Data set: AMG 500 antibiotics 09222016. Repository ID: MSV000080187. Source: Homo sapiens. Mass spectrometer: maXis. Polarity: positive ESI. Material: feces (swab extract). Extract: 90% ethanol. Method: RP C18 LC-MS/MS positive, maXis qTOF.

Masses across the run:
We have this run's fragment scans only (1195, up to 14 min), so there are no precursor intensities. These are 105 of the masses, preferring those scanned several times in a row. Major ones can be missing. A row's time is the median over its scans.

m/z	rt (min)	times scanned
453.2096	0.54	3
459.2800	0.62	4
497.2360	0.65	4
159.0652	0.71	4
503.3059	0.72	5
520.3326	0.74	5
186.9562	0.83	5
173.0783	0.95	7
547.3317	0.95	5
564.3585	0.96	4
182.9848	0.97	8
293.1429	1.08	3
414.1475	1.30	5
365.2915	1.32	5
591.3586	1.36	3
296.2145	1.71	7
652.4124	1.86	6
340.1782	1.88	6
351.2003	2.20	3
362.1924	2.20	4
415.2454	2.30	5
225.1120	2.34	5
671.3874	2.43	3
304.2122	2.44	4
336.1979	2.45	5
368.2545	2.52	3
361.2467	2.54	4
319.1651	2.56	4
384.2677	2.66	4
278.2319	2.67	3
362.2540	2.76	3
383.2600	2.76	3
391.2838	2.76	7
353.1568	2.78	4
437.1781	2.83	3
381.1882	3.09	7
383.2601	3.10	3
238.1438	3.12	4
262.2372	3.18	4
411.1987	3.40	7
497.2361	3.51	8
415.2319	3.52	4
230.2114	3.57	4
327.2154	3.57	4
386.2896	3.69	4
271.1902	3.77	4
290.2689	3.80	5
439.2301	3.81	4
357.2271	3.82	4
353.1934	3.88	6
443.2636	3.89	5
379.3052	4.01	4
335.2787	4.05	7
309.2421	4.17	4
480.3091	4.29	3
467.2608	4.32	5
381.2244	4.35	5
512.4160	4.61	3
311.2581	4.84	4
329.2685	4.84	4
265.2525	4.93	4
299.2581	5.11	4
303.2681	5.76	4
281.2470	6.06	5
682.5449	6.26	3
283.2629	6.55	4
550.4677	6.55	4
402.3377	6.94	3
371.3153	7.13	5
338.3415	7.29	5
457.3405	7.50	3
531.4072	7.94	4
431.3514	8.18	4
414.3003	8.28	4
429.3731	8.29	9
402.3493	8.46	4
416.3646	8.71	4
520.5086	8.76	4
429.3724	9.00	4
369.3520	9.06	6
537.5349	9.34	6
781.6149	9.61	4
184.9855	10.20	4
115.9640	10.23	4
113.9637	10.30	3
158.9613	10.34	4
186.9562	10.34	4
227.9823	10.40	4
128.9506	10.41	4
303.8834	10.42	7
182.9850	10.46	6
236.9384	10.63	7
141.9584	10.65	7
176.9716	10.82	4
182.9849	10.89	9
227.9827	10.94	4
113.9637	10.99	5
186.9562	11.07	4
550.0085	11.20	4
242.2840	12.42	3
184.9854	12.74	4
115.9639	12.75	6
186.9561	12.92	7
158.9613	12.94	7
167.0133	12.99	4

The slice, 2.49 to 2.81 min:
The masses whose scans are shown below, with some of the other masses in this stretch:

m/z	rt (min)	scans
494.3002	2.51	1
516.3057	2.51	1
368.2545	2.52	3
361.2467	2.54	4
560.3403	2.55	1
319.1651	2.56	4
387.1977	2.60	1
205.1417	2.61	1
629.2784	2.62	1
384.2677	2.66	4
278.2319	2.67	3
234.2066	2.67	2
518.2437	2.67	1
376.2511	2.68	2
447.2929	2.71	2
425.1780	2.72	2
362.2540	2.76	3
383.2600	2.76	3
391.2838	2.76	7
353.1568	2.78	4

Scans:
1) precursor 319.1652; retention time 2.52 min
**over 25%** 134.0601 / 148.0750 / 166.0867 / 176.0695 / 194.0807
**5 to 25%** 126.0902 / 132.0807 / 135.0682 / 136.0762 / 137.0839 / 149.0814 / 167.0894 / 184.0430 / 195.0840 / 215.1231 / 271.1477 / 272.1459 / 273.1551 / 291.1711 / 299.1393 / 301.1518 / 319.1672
Ion C17H23N2O4+, likely [M+H]+ of C17H22N2O4; structure open.
Peak assignments:
319.1672 C17H23N2O4+ (precursor)
291.1711 C16H23N2O3+ (loss of CO)
194.0807 C10H12NO3+
166.0867 C9H12NO2+
149.0814 C6H13O4+
148.0750 C9H10NO+
136.0762 C8H10NO+
135.0682 C8H9NO+•
134.0601 C8H8NO+
132.0807 C9H10N+

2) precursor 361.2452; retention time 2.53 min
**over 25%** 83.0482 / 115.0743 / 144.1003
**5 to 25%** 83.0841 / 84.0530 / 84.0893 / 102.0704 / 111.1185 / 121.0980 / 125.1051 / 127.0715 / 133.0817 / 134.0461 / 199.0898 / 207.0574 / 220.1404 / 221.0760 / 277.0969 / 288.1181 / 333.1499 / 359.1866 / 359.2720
Small ions: 134.0461 C5H4N5+.

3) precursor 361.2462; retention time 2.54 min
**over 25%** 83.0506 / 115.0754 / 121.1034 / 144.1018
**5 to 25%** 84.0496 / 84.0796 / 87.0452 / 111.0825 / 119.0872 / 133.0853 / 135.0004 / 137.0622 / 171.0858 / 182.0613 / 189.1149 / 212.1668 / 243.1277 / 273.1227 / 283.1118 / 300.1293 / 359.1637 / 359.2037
Small ions: 144.1018 C7H14NO2+, 115.0754 C6H11O2+.

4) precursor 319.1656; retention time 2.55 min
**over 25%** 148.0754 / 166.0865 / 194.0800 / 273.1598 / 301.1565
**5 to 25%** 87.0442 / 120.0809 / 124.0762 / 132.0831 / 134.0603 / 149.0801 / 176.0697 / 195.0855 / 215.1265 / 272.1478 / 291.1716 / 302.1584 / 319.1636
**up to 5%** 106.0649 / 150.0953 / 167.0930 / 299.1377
Ion C17H23N2O4+, likely [M+H]+ of C17H22N2O4; structure open.
Peak assignments:
319.1636 C17H23N2O4+ (precursor)
273.1598 C16H21N2O2+ (loss of CH2O2)
176.0697 C10H10NO2+
166.0865 C9H12NO2+
148.0754 C9H10NO+
134.0603 C8H8NO+
124.0762 C7H10NO+
120.0809 C8H10N+
106.0649 C7H8N+
87.0442 C4H7O2+

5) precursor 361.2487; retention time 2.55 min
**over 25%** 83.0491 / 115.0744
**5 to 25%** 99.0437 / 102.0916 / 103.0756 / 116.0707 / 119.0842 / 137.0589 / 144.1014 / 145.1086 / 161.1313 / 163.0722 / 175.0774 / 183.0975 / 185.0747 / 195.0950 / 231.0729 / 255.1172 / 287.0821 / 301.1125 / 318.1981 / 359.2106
Tentative composition C21H33N2O3+.
Peak assignments:
144.1014 C7H14NO2+
137.0589 C8H9O2+
116.0707 C5H10NO2+
115.0744 C6H11O2+
103.0756 C5H11O2+
102.0916 C5H12NO+
99.0437 C5H7O2+
83.0491 C5H7O+

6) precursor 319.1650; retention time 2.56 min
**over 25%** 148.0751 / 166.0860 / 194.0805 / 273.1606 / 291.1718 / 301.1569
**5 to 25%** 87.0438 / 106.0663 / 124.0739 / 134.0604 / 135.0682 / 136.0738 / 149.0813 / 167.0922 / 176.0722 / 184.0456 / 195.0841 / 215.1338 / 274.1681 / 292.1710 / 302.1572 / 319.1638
Ion C17H23N2O4+, likely [M+H]+ of C17H22N2O4; structure open.
Peak assignments:
319.1638 C17H23N2O4+ (precursor)
273.1606 C16H21N2O2+ (loss of CH2O2)
194.0805 C10H12NO3+
166.0860 C9H12NO2+
148.0751 C9H10NO+
134.0604 C8H8NO+
87.0438 C4H7O2+

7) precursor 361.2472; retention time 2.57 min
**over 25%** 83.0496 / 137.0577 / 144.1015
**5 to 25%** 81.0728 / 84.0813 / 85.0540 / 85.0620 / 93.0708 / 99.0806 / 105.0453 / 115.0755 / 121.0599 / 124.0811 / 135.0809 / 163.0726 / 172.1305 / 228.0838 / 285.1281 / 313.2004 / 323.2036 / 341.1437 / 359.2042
Small ions: 144.1015 C7H14NO2+, 135.0809 C9H11O+, 115.0755 C6H11O2+, 99.0806 C6H11O+, 84.0813 C5H10N+, 83.0496 C5H7O+.

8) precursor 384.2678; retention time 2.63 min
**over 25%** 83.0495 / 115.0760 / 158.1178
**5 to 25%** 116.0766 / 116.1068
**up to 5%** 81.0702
Small ions: 158.1178 C8H16NO2+, 116.1068 C6H14NO+, 83.0495 C5H7O+.

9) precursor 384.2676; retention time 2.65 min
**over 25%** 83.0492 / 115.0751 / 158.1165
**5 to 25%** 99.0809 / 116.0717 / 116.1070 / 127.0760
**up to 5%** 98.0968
Small ions: 116.1070 C6H14NO+, 115.0751 C6H11O2+, 99.0809 C6H11O+, 83.0492 C5H7O+.

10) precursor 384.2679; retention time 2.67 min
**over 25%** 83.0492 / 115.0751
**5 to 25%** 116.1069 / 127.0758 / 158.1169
Ranked ion formulas (unconfirmed): C20H38N3O2S+, score 0.11. Small ions: 127.0758 C7H11O2+, 116.1069 C6H14NO+, 115.0751 C6H11O2+, 83.0492 C5H7O+.

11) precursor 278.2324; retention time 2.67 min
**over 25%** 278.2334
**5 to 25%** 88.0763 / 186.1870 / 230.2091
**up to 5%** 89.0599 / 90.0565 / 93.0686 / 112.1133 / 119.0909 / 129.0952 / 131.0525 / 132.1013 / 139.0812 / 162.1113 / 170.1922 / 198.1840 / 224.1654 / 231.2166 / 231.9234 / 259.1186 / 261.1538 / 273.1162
Ion formula C14H32NO4+; adduct and structure open. A better scan would help confirm this.

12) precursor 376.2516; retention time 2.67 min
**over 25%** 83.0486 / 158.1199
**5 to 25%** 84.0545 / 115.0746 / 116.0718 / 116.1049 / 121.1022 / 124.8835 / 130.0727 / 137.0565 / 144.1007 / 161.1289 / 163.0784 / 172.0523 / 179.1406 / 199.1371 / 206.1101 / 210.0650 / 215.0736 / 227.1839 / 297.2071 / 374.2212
Small ions: 161.1289 C7H17N2O2+.

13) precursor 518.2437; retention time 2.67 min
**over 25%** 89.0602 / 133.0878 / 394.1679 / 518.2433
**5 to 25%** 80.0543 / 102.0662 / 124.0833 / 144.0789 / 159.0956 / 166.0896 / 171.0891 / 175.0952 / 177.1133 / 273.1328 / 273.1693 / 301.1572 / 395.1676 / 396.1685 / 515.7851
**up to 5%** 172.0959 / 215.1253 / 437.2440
Small ions: 102.0662 C3H8N3O+, 89.0602 C4H9O2+. Commonly read as 89.0602 (polyethylene glycol unit), though other structures fit.

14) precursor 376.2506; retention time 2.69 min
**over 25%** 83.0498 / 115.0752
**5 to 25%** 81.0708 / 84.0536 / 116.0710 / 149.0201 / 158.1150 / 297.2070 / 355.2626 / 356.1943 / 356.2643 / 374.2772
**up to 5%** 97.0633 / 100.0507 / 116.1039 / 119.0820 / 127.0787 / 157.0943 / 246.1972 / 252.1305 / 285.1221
Small ions: 116.0710 C5H10NO2+, 115.0752 C6H11O2+.

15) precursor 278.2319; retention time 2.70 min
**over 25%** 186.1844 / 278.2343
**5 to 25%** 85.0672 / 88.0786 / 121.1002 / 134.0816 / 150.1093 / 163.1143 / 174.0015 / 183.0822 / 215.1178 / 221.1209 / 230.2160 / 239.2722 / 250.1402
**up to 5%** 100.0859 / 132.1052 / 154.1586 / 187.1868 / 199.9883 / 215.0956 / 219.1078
Small ions: 134.0816 C5H12NO3+.

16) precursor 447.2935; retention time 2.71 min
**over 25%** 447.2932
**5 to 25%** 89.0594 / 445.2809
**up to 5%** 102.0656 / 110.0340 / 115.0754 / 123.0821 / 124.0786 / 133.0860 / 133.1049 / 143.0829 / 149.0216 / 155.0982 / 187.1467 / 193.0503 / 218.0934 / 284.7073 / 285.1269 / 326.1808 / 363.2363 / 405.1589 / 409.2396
Tentative composition C21H44NaO8+. This ion alone may not settle the call.

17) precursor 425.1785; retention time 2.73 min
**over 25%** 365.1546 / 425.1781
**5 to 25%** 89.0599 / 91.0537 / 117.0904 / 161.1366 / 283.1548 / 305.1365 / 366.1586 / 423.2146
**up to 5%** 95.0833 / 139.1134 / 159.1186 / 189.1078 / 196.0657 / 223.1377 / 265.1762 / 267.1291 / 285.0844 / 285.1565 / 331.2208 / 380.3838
Small ions: 91.0537 C7H7+, 89.0599 C4H9O2+. Commonly read as 91.0537 (benzyl or tropylium), 89.0599 (polyethylene glycol unit), though other structures fit.

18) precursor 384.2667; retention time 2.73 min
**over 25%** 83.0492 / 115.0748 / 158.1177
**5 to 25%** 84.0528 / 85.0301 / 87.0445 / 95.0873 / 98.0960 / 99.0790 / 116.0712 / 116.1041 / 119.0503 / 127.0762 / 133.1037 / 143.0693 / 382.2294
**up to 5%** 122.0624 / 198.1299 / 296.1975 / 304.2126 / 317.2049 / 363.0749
Small ions: 158.1177 C8H16NO2+, 116.0712 C5H10NO2+, 98.0960 C6H12N+, 87.0445 C4H7O2+, 83.0492 C5H7O+.

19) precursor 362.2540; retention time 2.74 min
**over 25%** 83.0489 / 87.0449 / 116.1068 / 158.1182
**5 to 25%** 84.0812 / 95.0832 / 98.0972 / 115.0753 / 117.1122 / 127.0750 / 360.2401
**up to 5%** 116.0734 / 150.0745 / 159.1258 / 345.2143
Small ions: 127.0750 C7H11O2+, 116.1068 C6H14NO+, 115.0753 C6H11O2+, 84.0812 C5H10N+, 83.0489 C5H7O+.

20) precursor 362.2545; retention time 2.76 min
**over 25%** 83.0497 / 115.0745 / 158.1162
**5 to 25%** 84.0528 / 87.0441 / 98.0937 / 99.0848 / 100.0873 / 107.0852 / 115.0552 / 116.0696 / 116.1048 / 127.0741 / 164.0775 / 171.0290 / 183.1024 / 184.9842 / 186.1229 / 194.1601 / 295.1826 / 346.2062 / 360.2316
Tentative composition C18H36NO6+. This spectrum alone may not be enough to confirm it.
Peak assignments:
183.1024 C10H15O3+
171.0290 C7H7O5+
115.0745 C6H11O2+
107.0852 C8H11+
87.0441 C4H7O2+
83.0497 C5H7O+

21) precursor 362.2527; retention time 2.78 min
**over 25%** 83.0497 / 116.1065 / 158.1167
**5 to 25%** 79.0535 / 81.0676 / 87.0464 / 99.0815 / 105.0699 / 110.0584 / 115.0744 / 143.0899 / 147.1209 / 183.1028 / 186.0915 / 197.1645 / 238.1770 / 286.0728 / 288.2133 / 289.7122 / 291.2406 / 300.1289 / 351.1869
Small ions: 116.1065 C6H14NO+, 105.0699 C8H9+, 83.0497 C5H7O+.

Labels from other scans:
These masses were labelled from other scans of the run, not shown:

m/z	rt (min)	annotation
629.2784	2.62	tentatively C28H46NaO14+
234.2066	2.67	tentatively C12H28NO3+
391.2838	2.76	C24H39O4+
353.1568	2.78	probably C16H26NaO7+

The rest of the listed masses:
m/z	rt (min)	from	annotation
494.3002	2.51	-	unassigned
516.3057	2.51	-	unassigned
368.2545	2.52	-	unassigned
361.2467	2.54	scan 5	tentatively C21H33N2O3+
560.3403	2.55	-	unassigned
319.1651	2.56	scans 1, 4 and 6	probably C17H22N2O4 [M+H]+
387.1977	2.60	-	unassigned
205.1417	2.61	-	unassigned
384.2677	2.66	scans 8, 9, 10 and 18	unassigned
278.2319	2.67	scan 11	probably C14H32NO4+
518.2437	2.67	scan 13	unassigned
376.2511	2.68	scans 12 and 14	unassigned
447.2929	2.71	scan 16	tentatively C21H44NaO8+
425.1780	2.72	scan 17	unassigned
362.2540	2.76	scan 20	tentatively C18H36NO6+
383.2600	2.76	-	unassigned